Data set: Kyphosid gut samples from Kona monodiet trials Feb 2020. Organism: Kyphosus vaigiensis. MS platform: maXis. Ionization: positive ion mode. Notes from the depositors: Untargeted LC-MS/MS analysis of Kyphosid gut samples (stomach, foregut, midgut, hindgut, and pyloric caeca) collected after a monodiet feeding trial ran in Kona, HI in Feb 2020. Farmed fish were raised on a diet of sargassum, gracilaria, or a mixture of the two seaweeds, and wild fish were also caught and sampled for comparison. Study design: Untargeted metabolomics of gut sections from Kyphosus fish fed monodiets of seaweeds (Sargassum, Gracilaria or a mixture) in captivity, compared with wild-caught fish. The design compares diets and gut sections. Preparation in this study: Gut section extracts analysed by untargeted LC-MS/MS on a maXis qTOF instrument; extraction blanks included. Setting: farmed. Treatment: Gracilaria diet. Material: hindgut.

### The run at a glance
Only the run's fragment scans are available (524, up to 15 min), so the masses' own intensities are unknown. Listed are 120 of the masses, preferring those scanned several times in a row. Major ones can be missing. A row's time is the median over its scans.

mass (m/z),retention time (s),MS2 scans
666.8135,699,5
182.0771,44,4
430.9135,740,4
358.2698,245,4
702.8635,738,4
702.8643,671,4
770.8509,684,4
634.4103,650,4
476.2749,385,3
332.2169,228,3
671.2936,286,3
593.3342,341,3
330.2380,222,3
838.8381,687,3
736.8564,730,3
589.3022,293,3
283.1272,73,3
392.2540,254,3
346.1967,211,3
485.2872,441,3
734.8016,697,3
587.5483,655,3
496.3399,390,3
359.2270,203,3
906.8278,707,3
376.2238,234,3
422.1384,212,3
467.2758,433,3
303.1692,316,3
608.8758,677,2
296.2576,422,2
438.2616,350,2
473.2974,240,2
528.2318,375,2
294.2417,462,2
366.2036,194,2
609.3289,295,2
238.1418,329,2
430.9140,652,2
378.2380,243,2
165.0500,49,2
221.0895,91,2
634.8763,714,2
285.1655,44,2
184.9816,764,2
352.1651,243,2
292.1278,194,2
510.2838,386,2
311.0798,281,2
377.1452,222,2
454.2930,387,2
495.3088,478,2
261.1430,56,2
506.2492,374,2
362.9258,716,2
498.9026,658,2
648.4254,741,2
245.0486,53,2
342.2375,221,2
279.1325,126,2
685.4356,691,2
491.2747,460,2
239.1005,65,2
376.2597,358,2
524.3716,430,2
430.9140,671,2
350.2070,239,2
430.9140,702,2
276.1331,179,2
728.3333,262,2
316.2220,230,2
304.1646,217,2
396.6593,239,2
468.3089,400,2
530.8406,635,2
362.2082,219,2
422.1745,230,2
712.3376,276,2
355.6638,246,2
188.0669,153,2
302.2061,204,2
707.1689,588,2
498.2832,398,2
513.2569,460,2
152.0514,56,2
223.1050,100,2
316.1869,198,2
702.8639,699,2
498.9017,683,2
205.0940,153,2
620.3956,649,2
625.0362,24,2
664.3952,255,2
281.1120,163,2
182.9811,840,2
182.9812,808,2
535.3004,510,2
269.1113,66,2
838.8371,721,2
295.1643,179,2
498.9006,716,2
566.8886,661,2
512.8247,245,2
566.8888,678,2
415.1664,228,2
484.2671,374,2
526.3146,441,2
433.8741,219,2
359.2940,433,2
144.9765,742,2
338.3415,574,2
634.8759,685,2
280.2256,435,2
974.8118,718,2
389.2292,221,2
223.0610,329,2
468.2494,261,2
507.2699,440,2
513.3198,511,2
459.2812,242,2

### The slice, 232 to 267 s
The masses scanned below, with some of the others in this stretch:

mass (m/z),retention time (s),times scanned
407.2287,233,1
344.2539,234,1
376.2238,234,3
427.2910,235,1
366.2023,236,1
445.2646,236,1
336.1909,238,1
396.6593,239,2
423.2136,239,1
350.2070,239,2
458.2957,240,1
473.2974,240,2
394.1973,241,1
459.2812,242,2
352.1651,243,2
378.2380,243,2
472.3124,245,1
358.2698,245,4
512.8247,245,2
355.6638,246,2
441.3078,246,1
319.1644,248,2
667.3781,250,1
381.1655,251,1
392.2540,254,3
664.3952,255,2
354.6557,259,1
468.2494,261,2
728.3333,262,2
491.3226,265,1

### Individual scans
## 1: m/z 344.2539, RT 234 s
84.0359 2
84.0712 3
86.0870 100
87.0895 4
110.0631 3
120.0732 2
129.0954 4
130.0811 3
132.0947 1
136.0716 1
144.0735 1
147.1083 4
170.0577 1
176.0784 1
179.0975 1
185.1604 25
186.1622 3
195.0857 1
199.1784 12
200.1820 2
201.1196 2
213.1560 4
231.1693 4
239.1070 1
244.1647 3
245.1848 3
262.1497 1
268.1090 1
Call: Ion formula probably C17H34N3O4+. A better scan would help confirm this. Much of the strong signal is not assigned to this ion.

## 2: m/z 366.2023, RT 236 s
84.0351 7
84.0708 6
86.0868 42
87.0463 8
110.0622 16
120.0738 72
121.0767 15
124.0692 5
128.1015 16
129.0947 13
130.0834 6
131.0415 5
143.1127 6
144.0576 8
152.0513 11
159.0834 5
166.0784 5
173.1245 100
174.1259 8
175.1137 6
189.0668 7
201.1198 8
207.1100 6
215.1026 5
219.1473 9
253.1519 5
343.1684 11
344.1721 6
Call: Ion formula probably C18H28N3O5+. A better scan would help confirm this. Much of the strong signal is not assigned to this ion.

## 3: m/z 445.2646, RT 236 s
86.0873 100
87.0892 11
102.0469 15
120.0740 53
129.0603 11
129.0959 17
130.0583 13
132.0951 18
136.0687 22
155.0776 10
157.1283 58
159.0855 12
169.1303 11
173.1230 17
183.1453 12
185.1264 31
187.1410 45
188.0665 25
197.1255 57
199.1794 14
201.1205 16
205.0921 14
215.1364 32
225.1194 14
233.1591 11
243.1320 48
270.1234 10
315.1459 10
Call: Ion formula probably C20H37N4O7+. A better scan would help confirm this. Much of the strong signal is not assigned to this ion.

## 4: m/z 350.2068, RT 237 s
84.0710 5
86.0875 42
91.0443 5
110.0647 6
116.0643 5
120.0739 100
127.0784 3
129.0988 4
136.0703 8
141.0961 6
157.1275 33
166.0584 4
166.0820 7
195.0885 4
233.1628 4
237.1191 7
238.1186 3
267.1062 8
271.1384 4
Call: Ion formula probably C18H28N3O4+. A better scan would help confirm this. Much of the strong signal is not assigned to this ion.

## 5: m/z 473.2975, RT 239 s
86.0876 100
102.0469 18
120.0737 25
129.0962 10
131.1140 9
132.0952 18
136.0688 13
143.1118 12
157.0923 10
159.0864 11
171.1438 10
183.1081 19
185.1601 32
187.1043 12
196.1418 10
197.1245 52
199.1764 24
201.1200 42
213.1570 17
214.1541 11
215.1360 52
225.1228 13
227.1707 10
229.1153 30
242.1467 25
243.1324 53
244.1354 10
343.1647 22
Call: Ion formula probably C22H41N4O7+. A better scan would help confirm this. Much of the strong signal is not assigned to this ion.

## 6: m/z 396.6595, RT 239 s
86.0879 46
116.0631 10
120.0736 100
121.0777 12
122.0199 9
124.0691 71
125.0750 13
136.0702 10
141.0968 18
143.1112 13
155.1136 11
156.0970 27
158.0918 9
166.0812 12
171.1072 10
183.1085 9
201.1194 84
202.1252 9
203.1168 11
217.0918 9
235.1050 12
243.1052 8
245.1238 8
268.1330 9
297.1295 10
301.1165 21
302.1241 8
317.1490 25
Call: Low-mass fragments fit 158.0918 C6H12N3O2+.

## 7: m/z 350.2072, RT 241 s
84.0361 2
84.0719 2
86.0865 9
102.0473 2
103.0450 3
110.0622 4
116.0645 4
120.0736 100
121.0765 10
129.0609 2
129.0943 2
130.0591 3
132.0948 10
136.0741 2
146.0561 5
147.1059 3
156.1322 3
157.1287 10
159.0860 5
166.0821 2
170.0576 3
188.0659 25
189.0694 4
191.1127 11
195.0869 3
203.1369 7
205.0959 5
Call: The ion is C18H28N3O4+. A better scan would help confirm this. Much of the strong signal is not assigned to this ion.

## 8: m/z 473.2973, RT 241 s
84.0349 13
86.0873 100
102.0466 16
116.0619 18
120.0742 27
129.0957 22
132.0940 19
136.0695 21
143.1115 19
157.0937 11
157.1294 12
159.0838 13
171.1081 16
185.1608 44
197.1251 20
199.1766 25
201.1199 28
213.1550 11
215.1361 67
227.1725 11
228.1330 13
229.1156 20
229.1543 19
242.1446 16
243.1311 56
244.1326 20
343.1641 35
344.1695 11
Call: The ion is C22H41N4O7+. A better scan would help confirm this. Much of the strong signal is not assigned to this ion.

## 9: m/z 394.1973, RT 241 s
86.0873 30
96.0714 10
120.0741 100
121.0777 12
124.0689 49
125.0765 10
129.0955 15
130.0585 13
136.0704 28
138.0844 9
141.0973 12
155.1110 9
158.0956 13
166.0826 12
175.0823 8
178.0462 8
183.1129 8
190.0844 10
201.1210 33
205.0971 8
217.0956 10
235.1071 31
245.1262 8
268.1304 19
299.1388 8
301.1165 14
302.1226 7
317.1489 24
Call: The ion is C19H28N3O6+. A better scan would help confirm this. Much of the strong signal is not assigned to this ion.

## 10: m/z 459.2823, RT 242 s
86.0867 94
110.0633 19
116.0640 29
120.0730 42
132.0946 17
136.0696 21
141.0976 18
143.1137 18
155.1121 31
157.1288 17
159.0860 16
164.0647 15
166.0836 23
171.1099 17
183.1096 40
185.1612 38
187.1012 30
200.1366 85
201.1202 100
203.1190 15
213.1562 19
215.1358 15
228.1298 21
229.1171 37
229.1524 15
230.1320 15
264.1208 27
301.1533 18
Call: Ion formula probably C21H39N4O7+. A better scan would help confirm this. Much of the strong signal is not assigned to this ion.

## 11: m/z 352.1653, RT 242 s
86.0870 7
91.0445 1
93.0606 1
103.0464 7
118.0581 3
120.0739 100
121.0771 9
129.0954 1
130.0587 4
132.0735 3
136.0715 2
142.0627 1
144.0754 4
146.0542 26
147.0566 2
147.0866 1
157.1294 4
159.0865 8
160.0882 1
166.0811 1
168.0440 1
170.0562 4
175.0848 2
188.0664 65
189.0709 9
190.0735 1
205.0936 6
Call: Ion formula probably C20H22N3O3+. A better scan would help confirm this. Much of the strong signal is not assigned to this ion.

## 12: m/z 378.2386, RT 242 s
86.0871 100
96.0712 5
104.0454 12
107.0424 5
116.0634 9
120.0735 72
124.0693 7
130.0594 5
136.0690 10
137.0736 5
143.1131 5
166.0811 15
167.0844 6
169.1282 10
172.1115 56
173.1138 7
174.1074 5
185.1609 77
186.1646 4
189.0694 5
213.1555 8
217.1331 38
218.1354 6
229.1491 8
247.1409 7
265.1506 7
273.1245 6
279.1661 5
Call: Ion formula probably C20H32N3O4+. A better scan would help confirm this. Much of the strong signal is not assigned to this ion.

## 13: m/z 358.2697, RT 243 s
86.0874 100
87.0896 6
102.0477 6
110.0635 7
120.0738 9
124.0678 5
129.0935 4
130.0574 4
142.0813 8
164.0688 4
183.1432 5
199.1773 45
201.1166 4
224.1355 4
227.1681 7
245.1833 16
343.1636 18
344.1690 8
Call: Ion formula probably C18H36N3O4+. A better scan would help confirm this. Much of the strong signal is not assigned to this ion.

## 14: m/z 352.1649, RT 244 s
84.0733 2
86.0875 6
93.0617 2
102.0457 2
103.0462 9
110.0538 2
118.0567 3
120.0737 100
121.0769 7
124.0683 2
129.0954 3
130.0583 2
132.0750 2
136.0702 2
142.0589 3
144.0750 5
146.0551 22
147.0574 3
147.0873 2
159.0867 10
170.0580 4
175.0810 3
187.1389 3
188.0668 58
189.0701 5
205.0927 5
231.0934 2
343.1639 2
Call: Ion formula probably C20H22N3O3+. A better scan would help confirm this. Much of the strong signal is not assigned to this ion.

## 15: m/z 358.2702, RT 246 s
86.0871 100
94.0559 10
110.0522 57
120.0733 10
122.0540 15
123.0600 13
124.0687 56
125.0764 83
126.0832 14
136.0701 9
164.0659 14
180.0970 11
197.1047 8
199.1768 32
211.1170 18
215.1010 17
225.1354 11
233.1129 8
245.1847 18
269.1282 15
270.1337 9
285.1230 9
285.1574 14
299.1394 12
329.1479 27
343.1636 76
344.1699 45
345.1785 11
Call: The ion is C18H36N3O4+. A better scan would help confirm this. Much of the strong signal is not assigned to this ion.

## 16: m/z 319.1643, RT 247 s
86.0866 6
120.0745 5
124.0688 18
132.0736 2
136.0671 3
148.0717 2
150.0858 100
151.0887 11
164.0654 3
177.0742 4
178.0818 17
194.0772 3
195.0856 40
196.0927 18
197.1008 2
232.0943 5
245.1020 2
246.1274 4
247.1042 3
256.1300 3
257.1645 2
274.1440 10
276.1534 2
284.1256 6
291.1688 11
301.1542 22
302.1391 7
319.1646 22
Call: Mass differences fit H2O to 301.1542, CO to 291.1688.

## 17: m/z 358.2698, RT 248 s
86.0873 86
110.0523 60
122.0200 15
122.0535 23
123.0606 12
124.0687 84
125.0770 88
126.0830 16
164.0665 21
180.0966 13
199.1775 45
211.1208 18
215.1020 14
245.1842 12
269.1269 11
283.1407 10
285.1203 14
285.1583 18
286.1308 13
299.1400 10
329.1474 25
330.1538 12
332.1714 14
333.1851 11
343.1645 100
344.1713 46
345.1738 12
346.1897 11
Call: Ion formula probably C18H36N3O4+. A better scan would help confirm this. Much of the strong signal is not assigned to this ion.

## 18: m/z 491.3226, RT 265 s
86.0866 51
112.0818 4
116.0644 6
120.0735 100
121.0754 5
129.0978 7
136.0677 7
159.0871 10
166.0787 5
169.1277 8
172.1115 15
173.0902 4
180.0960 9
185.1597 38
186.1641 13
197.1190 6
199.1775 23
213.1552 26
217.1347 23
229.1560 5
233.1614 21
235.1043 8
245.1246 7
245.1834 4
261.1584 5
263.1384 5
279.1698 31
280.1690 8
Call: Ion formula probably C26H43N4O5+. Much of the strong signal is not assigned to this ion.

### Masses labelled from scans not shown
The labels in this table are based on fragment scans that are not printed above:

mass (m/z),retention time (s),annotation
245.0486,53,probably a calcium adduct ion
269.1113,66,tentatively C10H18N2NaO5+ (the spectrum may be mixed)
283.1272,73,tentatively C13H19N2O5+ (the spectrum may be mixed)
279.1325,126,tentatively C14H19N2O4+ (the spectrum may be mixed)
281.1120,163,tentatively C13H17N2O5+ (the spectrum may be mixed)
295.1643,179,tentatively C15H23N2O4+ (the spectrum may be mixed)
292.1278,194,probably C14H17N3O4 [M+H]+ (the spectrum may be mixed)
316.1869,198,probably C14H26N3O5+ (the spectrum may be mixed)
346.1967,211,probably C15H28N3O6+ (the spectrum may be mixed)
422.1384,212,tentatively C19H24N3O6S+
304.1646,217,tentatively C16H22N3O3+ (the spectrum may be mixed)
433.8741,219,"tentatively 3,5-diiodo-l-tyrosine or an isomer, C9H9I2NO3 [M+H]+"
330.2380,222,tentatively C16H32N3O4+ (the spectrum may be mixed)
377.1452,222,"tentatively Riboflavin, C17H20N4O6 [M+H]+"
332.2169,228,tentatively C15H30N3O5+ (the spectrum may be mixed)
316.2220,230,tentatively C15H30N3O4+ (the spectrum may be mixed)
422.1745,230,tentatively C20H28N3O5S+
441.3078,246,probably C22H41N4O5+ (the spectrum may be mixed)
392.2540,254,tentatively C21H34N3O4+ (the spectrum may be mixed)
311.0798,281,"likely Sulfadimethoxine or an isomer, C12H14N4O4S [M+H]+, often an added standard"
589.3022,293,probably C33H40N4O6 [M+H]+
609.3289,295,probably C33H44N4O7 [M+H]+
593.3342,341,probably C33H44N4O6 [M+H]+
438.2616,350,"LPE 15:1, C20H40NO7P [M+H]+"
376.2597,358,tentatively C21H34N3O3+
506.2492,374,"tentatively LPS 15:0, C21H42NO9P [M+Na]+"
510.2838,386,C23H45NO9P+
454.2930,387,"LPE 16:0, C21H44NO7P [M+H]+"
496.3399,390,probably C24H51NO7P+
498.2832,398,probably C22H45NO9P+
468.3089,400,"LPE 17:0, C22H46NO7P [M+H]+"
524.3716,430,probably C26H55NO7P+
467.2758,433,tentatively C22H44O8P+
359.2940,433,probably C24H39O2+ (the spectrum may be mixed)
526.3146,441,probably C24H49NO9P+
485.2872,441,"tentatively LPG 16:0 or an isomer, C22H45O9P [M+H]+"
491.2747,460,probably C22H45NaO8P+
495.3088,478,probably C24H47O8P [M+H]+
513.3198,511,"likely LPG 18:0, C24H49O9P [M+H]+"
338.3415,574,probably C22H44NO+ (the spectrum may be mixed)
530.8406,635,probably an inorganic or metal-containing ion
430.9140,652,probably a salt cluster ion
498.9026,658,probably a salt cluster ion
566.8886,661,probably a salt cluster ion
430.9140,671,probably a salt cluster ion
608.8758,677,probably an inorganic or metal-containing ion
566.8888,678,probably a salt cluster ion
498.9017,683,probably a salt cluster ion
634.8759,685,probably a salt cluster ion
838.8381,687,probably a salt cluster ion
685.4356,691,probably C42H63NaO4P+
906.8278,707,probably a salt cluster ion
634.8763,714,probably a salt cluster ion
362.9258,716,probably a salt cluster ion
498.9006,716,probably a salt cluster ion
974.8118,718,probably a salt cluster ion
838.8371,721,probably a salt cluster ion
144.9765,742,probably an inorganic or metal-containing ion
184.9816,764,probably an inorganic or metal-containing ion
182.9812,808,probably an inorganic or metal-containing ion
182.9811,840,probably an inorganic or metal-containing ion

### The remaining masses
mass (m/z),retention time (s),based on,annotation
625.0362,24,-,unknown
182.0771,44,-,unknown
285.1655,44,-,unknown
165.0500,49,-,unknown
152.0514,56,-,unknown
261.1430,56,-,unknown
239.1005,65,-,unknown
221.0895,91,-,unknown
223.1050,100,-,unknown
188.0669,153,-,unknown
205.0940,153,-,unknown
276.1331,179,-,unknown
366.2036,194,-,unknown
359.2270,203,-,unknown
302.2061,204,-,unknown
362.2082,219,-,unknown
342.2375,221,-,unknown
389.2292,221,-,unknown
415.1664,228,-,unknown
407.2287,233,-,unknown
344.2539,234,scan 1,tentatively C17H34N3O4+ (the spectrum may be mixed)
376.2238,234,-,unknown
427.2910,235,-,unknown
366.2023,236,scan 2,tentatively C18H28N3O5+ (the spectrum may be mixed)
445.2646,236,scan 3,tentatively C20H37N4O7+ (the spectrum may be mixed)
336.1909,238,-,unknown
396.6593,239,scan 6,unknown
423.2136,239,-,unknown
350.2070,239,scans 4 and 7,tentatively C18H28N3O4+ (the spectrum may be mixed)
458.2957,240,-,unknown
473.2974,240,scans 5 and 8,tentatively C22H41N4O7+ (the spectrum may be mixed)
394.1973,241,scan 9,probably C19H28N3O6+ (the spectrum may be mixed)
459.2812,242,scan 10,tentatively C21H39N4O7+ (the spectrum may be mixed)
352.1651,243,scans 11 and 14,tentatively C20H22N3O3+ (the spectrum may be mixed)
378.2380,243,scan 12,tentatively C20H32N3O4+ (the spectrum may be mixed)
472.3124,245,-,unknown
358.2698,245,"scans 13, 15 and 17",tentatively C18H36N3O4+ (the spectrum may be mixed)
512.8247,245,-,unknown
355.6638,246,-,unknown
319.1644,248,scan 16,unknown
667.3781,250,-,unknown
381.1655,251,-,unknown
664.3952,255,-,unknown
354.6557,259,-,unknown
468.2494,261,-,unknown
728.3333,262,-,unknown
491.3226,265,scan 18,tentatively C26H43N4O5+ (the spectrum may be mixed)
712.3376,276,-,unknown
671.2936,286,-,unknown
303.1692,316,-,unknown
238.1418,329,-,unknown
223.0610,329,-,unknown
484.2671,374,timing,probably [M+H]+ of the molecule that gives 506.2492 (tentatively LPS 15:0)
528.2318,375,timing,probably [M+2Na-H]+ of the molecule that gives 506.2492 (tentatively LPS 15:0)
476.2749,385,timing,probably [M+Na]+ of the molecule that gives 454.2930 (LPE 16:0)
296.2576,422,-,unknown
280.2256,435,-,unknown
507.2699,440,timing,probably [M+Na]+ of the molecule that gives 485.2872 (tentatively LPG 16:0 or an isomer)
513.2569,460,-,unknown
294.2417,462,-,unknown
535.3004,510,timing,probably [M+Na]+ of the molecule that gives 513.3198 (likely LPG 18:0)
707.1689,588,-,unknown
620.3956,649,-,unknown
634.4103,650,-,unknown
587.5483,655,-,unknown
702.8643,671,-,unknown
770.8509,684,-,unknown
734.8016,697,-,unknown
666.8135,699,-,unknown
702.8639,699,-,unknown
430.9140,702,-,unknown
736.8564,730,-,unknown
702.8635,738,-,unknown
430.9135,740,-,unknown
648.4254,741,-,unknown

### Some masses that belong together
- At 374 s, 3 masses probably come from one molecule, tentatively LPS 15:0 (C21H42NO9P): 506.2492 [M+Na]+, 484.2671 [M+H]+ and 528.2318 [M+2Na-H]+.
- At 387 s, 2 masses probably come from one molecule, LPE 16:0 (C21H44NO7P): 454.2930 [M+H]+ and 476.2749 [M+Na]+.
- At 441 s, 2 masses probably come from one molecule, tentatively LPG 16:0 or an isomer (C22H45O9P): 485.2872 [M+H]+ and 507.2699 [M+Na]+.
- At 511 s, 2 masses probably come from one molecule, likely LPG 18:0 (C24H49O9P): 513.3198 [M+H]+ and 535.3004 [M+Na]+.